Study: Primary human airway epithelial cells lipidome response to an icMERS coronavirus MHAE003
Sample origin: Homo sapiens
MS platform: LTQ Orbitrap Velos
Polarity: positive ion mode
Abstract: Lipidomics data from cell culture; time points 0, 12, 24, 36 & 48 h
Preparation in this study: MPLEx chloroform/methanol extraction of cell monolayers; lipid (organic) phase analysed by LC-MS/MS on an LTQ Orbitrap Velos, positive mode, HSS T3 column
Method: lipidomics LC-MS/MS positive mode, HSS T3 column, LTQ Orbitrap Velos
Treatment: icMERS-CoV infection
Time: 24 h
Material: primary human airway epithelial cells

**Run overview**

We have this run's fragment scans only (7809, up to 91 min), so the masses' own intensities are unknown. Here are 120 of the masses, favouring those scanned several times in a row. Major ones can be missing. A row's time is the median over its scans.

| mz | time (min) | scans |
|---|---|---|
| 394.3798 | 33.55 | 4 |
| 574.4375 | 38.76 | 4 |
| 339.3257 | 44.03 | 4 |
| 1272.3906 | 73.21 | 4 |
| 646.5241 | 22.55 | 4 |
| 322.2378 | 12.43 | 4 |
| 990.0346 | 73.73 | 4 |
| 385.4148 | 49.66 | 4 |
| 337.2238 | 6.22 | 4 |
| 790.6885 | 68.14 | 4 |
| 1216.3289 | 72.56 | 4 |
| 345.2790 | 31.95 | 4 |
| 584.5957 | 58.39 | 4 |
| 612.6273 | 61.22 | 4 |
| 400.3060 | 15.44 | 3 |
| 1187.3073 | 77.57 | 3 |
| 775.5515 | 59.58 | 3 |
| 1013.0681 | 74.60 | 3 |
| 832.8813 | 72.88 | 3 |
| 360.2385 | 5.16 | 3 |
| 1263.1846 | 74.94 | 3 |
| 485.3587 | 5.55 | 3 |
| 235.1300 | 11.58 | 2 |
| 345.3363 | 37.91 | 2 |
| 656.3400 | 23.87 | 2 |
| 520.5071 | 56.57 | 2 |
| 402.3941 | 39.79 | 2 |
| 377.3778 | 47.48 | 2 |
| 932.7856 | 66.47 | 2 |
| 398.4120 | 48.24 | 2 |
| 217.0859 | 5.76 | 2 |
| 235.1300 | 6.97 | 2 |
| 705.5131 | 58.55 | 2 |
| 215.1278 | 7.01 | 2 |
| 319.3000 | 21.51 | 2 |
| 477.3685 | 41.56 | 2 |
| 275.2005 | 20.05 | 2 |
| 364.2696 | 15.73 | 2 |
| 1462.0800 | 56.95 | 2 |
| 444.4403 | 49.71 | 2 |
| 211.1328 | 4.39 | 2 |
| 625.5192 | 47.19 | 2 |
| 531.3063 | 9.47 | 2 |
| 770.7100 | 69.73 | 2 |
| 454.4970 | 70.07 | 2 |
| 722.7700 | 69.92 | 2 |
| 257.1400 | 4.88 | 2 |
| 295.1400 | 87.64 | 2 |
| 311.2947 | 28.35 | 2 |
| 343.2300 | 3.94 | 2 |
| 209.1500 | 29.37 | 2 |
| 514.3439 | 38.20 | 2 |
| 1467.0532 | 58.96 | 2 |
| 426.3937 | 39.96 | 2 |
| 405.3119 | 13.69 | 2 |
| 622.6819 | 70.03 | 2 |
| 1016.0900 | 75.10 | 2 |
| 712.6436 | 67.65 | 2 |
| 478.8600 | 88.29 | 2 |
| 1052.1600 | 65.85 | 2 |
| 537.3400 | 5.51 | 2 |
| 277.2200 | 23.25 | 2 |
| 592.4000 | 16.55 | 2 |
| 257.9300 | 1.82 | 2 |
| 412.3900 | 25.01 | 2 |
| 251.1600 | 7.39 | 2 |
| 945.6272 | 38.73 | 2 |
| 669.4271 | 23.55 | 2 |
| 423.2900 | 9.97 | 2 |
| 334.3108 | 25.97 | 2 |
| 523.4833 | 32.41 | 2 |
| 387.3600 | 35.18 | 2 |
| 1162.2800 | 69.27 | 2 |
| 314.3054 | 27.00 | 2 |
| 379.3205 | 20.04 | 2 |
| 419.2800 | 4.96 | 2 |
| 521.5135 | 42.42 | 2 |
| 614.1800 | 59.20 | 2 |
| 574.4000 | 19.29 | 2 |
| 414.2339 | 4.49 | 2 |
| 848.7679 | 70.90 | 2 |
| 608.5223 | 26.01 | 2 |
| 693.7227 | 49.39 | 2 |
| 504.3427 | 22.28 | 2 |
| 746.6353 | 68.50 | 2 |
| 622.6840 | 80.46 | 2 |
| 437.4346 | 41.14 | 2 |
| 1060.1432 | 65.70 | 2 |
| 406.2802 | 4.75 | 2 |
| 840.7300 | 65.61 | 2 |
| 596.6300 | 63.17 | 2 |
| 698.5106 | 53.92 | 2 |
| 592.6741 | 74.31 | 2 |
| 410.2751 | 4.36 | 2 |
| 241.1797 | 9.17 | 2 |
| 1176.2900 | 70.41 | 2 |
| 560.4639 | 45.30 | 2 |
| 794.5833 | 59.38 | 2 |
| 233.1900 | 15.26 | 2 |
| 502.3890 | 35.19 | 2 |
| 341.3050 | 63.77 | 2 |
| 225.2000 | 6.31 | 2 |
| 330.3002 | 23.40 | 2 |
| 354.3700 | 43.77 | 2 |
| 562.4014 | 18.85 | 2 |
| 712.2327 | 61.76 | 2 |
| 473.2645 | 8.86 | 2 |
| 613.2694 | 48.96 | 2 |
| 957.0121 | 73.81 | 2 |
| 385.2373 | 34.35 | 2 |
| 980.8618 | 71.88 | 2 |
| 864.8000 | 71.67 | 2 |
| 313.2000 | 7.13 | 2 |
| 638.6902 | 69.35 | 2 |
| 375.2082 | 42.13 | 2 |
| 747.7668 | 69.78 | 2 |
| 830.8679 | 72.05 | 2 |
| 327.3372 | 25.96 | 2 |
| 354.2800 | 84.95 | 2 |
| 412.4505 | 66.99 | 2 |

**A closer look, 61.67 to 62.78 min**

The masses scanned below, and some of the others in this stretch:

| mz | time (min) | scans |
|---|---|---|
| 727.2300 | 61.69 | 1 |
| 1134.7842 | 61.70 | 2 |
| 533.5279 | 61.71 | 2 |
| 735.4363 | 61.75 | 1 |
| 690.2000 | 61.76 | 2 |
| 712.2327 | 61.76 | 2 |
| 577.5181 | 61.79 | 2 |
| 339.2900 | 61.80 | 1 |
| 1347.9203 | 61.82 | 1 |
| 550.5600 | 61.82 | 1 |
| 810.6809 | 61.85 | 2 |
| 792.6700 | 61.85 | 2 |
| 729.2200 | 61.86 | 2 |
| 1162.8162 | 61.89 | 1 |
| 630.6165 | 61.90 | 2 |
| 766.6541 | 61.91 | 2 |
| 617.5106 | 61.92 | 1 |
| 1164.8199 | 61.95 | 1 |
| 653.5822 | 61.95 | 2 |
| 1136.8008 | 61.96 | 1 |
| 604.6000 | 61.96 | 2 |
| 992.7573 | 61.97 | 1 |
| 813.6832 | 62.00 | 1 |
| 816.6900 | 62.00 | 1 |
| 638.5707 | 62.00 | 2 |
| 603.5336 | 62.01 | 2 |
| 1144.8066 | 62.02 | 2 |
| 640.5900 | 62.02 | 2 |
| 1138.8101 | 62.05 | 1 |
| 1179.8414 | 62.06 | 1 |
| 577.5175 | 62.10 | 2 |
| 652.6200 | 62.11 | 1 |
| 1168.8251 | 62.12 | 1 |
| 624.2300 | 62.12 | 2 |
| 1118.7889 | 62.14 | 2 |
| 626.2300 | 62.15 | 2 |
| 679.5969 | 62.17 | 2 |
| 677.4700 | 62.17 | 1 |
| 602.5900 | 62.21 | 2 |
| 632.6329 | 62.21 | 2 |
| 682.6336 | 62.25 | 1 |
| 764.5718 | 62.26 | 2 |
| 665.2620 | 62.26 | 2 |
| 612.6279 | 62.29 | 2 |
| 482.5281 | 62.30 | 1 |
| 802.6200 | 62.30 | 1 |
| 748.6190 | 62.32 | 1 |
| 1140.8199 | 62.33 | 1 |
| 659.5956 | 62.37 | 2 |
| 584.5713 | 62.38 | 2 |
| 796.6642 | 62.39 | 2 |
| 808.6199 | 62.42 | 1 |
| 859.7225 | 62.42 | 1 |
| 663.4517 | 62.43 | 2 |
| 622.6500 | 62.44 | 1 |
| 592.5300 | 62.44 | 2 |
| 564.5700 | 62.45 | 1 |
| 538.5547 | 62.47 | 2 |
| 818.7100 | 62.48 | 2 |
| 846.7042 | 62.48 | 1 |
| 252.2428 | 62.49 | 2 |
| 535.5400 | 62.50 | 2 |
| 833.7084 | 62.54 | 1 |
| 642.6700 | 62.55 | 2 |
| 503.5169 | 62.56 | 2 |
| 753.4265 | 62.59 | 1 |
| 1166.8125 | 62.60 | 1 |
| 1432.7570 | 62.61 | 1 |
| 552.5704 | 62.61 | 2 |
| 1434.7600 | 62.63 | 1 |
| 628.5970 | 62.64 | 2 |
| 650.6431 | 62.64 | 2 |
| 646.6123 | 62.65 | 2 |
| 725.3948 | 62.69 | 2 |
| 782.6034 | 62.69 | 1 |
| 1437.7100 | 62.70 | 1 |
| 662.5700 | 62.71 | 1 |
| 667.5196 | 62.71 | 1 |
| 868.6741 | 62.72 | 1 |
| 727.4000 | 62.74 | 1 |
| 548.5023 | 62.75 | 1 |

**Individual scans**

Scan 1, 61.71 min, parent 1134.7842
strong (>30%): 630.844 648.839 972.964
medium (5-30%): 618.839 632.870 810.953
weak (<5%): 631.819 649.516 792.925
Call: The ion is C60H112NO18+. A better scan would help confirm this.

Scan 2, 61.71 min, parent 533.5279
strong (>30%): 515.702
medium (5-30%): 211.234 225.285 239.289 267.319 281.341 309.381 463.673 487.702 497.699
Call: The ion is C36H69O2+. A better scan would help confirm this. Much of the strong signal is not assigned to this ion.

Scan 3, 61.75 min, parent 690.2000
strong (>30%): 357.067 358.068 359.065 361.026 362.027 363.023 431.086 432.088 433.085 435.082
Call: Ranked ion formulas (unconfirmed): C32H36NO16+, score 0.14. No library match.

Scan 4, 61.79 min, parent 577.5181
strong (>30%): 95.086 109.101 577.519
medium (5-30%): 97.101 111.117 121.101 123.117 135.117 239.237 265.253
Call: The ion is C37H69O4+. (p = 1.00).
Peaks:
95.086: C7H11+
97.101: C7H13+
109.101: C8H13+
111.117: C8H15+
121.101: C9H13+
123.117: C9H15+
135.117: C10H15+
239.237: C16H31O+
265.253: C18H33O+
577.519: C37H69O4+ (precursor)

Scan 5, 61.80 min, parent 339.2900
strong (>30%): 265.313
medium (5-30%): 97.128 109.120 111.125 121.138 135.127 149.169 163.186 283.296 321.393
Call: Tentative composition C21H39O3+. A better scan would help confirm this.

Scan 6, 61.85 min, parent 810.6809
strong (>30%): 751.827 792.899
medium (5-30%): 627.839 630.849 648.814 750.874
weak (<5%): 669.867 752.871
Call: Tentative composition C48H92NO8+. This ion alone may not settle the call. Much of the strong signal is not assigned to this ion.

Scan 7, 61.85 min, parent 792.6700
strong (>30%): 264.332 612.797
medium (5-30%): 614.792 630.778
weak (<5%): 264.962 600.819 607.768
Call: The ion is C48H90NO7+. A better scan would help confirm this. Much of the strong signal is not assigned to this ion.

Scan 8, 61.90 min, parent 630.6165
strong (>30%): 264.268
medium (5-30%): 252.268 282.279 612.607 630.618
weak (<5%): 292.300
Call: The fragments point to ceramide: Cer 18:1;O2/24:1, C42H81NO3, [M+H-H2O]+.
Peaks:
252.268: C17H34N+
264.268: C18H34N+
282.279: C18H36NO+
612.607: C42H78NO+ (H2O lost)
630.618: C42H80NO2+ (precursor)

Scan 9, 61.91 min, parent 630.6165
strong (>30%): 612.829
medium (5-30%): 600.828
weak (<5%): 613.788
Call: The ion is C42H80NO2+. A better scan would help confirm this. Much of the strong signal is not assigned to this ion.

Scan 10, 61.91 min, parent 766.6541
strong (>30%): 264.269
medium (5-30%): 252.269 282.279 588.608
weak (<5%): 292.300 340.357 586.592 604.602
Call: C46H88NO7+; most likely C46H89NO8 as [M+H-H2O]+. No structure assigned. (p = 0.99). Likely class: Sphingolipids.
Peaks:
252.269: C17H34N+
264.269: C18H34N+
282.279: C18H36NO+
292.300: C20H38N+
588.608: C40H78NO+ (C6H10O6 lost)

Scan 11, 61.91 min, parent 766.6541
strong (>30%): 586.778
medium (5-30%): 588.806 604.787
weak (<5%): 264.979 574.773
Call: The ion is C46H88NO7+. A better scan would help confirm this. Much of the strong signal is not assigned to this ion.

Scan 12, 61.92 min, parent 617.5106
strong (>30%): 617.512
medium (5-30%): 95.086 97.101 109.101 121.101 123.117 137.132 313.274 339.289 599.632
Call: Tentative composition C37H70NaO5+.
Peaks:
95.086: C7H11+
97.101: C7H13+
109.101: C8H13+
121.101: C9H13+
123.117: C9H15+
137.132: C10H17+
313.274: C19H37O3+
339.289: C21H39O3+
617.512: C37H70NaO5+ (precursor)

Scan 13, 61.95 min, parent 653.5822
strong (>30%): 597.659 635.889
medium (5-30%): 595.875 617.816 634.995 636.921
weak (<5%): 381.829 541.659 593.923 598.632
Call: Reads as inorganic or metal-containing ion. A better scan would help confirm this. (p = 0.78)

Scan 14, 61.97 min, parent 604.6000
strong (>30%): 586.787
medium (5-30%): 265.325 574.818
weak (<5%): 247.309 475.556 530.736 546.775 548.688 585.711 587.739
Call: The ion is C40H78NO2+. A better scan would help confirm this.

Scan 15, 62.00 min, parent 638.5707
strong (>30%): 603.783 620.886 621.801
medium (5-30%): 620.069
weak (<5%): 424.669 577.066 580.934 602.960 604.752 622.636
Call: The ion is C39H76NO5+. A better scan would help confirm this. Much of the strong signal is not assigned to this ion.

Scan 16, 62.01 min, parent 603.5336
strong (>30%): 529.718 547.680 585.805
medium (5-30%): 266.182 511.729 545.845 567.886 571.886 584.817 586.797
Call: The ion is C39H71O4+. A better scan would help confirm this.

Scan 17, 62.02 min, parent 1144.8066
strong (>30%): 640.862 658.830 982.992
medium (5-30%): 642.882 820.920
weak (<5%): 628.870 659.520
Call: Tentative composition C62H114NO17+. A better scan would help confirm this.

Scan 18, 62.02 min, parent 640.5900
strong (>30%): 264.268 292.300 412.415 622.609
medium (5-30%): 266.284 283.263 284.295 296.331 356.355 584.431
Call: Tentatively the lipid Cer 39:1;O4 (C39H77NO5, [M+H]+). (p = 0.66).
Peaks:
264.268: C18H34N+
266.284: C18H36N+
283.263: C18H35O2+
284.295: C18H38NO+
292.300: C20H38N+
296.331: C20H42N+
412.415: C26H54NO2+

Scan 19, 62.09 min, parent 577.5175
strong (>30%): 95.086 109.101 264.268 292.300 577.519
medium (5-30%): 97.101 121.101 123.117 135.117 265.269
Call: The ion is C37H69O4+. (p = 0.96). Likely class: Glycerolipids.
Peaks:
95.086: C7H11+
97.101: C7H13+
109.101: C8H13+
121.101: C9H13+
123.117: C9H15+
135.117: C10H15+
577.519: C37H69O4+ (precursor)

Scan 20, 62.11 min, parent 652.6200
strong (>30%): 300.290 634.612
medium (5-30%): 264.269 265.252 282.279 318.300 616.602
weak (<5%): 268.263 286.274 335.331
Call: Tentatively the lipid Cer 41:1;O3 (C41H81NO4, [M+H]+). (p = 0.54).
Peaks:
264.269: C18H34N+
265.252: C18H33O+
282.279: C18H36NO+
300.290: C18H38NO2+
318.300: C18H40NO3+
616.602: C41H78NO2+ (2 H2O lost)
634.612: C41H80NO3+ (H2O lost)

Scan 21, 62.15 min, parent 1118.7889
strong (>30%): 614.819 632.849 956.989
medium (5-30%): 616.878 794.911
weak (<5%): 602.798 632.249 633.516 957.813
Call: The ion is C60H112NO17+. A better scan would help confirm this. Much of the strong signal is not assigned to this ion.

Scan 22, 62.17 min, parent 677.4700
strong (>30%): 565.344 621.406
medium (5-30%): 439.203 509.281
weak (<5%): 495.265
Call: Tentative composition C43H66O4P+. (p = 0.52).
Peaks:
439.203: C26H32O4P+
509.281: C31H42O4P+ (C12H24 lost)
565.344: C35H50O4P+ (C8H16 lost)
621.406: C39H58O4P+ (C4H8 lost)

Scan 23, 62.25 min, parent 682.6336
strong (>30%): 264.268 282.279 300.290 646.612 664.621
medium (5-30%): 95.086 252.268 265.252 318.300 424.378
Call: Tentatively the lipid Cer 42:1;O4 (C42H83NO5, [M+H]+). (p = 0.55).
Peaks:
95.086: C7H11+
252.268: C17H34N+
264.268: C18H34N+
265.252: C18H33O+
282.279: C18H36NO+
300.290: C18H38NO2+
318.300: C18H40NO3+
424.378: C26H50NO3+
646.612: C42H80NO3+ (2 H2O lost)
664.621: C42H82NO4+ (H2O lost)

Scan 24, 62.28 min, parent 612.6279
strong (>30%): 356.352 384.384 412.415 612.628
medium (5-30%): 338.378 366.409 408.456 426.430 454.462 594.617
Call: Tentative composition C39H82NO3+. (p = 0.77).
Peaks:
338.378: C23H48N+
356.352: C22H46NO2+
366.409: C25H52N+
384.384: C24H50NO2+
408.456: C28H58N+
412.415: C26H54NO2+
426.430: C27H56NO2+ (C12H26O lost)
454.462: C29H60NO2+ (C10H22O lost)
594.617: C39H80NO2+ (H2O lost)
612.628: C39H82NO3+ (precursor)

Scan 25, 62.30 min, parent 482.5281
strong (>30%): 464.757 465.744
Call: The ion is C32H68NO+. A better scan would help confirm this.

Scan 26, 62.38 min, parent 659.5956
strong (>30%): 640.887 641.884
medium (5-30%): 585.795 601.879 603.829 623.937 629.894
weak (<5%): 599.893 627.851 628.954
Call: The ion is C43H79O4+. A better scan would help confirm this.

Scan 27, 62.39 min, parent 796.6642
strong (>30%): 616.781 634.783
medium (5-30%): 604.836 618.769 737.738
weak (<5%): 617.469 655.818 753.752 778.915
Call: The ion is C47H90NO8+. A better scan would help confirm this. Much of the strong signal is not assigned to this ion.

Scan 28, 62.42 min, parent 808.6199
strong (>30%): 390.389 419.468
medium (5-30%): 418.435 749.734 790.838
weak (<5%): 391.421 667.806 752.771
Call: Tentative composition C47H87NO7P+. A better scan would help confirm this.

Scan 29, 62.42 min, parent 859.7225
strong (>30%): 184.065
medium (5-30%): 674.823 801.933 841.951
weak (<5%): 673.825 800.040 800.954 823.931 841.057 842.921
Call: Probably SM 44:1;O3, C49H99N2O7P, as [M+H]+. A better scan would help confirm this. (p = 0.76)

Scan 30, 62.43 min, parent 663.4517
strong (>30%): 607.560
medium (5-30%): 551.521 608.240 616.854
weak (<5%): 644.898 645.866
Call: The ion is C42H64O4P+. A better scan would help confirm this. Much of the strong signal is not assigned to this ion.

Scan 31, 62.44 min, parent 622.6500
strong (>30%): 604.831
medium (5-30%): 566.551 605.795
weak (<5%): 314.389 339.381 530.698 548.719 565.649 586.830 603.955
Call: Reads as inorganic or metal-containing ion. A better scan would help confirm this. (p = 0.78)

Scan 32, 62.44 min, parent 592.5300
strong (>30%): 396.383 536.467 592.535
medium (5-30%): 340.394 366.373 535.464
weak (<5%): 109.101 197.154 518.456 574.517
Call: Tentative composition C37H70NO4+. (p = 0.51).
Peaks:
340.394: C23H50N+
366.373: C24H48NO+
396.383: C25H50NO2+ (C12H20O2 lost)
518.456: C33H60NO3+ (C4H10O lost)
536.467: C33H62NO4+ (C4H8 lost)
592.535: C37H70NO4+ (precursor)

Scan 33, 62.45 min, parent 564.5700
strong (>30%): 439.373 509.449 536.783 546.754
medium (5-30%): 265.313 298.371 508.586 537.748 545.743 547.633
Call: The ion is C37H74NO2+. A better scan would help confirm this.

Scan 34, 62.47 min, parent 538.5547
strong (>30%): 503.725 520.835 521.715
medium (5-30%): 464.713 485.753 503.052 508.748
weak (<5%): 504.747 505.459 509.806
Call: The ion is C35H72NO2+. A better scan would help confirm this.

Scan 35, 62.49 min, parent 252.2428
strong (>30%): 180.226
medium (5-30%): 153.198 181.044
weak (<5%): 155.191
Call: The ion is C15H30N3+. A better scan would help confirm this. Much of the strong signal is not assigned to this ion.

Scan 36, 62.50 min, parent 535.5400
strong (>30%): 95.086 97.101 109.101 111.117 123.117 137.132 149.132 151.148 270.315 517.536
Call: Small ions: 151.148 C11H19+, 149.132 C11H17+, 137.132 C10H17+, 123.117 C9H15+, 111.117 C8H15+, 109.101 C8H13+, 97.101 C7H13+, 95.086 C7H11+. No formula scored well. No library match.

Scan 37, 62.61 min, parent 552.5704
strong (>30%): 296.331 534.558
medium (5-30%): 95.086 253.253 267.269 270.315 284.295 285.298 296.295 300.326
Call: C36H74NO2+; most likely C36H73NO2 as [M+H]+. No structure assigned. (p = 0.86).
Possible structures for C36H73NO2 [M+H]+ (probability):
0.08 N-(1-hydroxyoctadecan-2-yl)octadecanamide, CCCCCCCCCCCCCCCCCC(=O)NC(CO)CCCCCCCCCCCCCCCC
0.06 CCCCCCCCCCCCCCCCCCNC(CO)C(=O)CCCCCCCCCCCCCCC (in silico)
0.86 not listed
Peaks:
95.086: C7H11+
253.253: C17H33O+
267.269: C18H35O+
270.315: C18H40N+
284.295: C18H38NO+
296.295: C19H38NO+
296.331: C20H42N+
300.326: C19H42NO+
534.558: C36H72NO+ (H2O lost)

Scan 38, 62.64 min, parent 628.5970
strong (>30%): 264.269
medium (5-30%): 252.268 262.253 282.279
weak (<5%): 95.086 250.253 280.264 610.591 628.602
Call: C42H78NO2+; most likely C42H79NO3 as [M+H-H2O]+. No structure assigned. (p = 0.98). Likely class: Sphingolipids.
Peaks:
252.268: C17H34N+
262.253: C18H32N+
264.269: C18H34N+
282.279: C18H36NO+
628.602: C42H78NO2+ (precursor)

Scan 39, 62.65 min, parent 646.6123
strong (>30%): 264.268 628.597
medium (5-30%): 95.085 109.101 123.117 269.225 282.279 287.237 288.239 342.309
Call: Appears at about the same time as scan 38, and the two masses fit one molecule, C42H79NO3, as [M+H-H2O]+ there and [M+H]+ here. The fragments point to ceramide: Cer 18:1;O2/24:2, C42H79NO3, [M+H]+.
Peaks:
95.085: C7H11+
109.101: C8H13+
123.117: C9H15+
264.268: C18H34N+
269.225: C20H29+
282.279: C18H36NO+
287.237: C20H31O+

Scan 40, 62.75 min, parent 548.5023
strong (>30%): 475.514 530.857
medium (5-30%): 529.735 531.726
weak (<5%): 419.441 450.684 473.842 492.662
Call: Tentative composition C35H66NO3+. A better scan would help confirm this.

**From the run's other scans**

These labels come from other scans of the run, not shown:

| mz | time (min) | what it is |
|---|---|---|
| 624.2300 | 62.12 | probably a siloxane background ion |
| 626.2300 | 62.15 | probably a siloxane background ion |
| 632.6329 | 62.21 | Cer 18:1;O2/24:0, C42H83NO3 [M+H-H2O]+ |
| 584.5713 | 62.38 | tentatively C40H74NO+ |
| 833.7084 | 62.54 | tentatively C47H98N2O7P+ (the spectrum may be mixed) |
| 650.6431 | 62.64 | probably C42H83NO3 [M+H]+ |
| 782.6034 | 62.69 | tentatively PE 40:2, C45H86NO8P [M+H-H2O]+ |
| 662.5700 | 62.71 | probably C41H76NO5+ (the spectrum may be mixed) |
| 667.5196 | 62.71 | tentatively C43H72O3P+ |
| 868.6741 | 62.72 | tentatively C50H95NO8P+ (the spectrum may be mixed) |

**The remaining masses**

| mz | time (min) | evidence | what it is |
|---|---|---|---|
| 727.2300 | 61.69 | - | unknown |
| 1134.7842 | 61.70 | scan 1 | probably C60H112NO18+ |
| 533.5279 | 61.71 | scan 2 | probably C36H69O2+ (the spectrum may be mixed) |
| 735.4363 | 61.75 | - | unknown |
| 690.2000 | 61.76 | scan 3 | unknown |
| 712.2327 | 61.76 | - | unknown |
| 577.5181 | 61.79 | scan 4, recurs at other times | C37H69O4+ (perhaps background, or a peak's tail) |
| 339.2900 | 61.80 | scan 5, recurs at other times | tentatively C21H39O3+ (perhaps background, or a peak's tail) |
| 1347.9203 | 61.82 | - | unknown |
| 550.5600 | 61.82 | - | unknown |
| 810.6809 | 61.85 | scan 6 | tentatively C48H92NO8+ (the spectrum may be mixed) |
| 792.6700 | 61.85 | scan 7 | probably C48H90NO7+ (the spectrum may be mixed) |
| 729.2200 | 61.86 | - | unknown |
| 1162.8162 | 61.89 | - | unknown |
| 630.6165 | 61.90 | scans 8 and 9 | Cer 18:1;O2/24:1, C42H81NO3 [M+H-H2O]+ |
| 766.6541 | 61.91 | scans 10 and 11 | probably C46H89NO8 [M+H-H2O]+ |
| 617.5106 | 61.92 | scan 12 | tentatively C37H70NaO5+ |
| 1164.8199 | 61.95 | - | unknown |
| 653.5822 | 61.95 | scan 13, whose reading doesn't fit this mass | unknown |
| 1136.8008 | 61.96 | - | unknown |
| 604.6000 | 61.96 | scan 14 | probably C40H78NO2+ |
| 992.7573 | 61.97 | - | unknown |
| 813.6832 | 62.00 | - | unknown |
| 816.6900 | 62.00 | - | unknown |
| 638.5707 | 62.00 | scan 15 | probably C39H76NO5+ (the spectrum may be mixed) |
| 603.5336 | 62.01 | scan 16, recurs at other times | probably C39H71O4+ (perhaps background, or a peak's tail) |
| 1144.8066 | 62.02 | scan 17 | tentatively C62H114NO17+ |
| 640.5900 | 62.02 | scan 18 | tentatively Cer 39:1;O4, C39H77NO5 [M+H]+ |
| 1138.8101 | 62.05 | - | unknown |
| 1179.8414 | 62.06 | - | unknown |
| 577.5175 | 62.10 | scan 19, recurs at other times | C37H69O4+ (perhaps background, or a peak's tail) |
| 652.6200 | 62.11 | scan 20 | tentatively Cer 41:1;O3, C41H81NO4 [M+H]+ |
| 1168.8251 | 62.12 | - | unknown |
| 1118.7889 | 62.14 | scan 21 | probably C60H112NO17+ (the spectrum may be mixed) |
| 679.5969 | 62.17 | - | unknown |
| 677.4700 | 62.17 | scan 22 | tentatively C43H66O4P+ |
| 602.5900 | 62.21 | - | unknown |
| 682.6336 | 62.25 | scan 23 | tentatively Cer 42:1;O4, C42H83NO5 [M+H]+ |
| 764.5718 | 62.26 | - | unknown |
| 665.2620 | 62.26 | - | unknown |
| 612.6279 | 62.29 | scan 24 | tentatively C39H82NO3+ |
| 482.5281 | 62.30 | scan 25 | probably C32H68NO+ |
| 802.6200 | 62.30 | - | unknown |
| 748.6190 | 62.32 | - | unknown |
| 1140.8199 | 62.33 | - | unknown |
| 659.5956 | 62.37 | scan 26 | probably C43H79O4+ |
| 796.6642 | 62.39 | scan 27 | probably C47H90NO8+ (the spectrum may be mixed) |
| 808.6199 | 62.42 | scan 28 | tentatively C47H87NO7P+ |
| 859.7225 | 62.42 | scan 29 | likely SM 44:1;O3, C49H99N2O7P [M+H]+ |
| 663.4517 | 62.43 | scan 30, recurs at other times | probably C42H64O4P+ (the spectrum may be mixed) (perhaps background, or a peak's tail) |
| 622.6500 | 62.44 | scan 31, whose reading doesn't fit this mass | unknown |
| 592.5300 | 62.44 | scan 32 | tentatively C37H70NO4+ |
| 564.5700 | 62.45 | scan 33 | probably C37H74NO2+ |
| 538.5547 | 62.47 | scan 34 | probably C35H72NO2+ |
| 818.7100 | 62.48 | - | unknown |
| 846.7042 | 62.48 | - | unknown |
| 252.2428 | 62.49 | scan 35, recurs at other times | probably C15H30N3+ (the spectrum may be mixed) (perhaps background, or a peak's tail) |
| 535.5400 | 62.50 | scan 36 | unknown |
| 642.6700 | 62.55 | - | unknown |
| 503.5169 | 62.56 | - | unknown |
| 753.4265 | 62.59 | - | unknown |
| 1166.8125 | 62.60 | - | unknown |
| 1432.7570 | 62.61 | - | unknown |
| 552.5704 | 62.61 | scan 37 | probably C36H73NO2 [M+H]+ |
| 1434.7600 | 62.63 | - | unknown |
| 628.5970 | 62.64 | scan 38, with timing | probably [M+H-H2O]+ of the molecule that gives 646.6123 (Cer 18:1;O2/24:2) |
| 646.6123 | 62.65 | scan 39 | Cer 18:1;O2/24:2, C42H79NO3 [M+H]+ |
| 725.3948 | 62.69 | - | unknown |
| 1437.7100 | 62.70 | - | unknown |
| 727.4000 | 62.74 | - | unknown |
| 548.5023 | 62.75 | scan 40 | tentatively C35H66NO3+ |

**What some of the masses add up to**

- At 62.65 min, 2 masses probably come from one molecule, Cer 18:1;O2/24:2 (C42H79NO3): 646.6123 [M+H]+ and 628.5970 [M+H-H2O]+.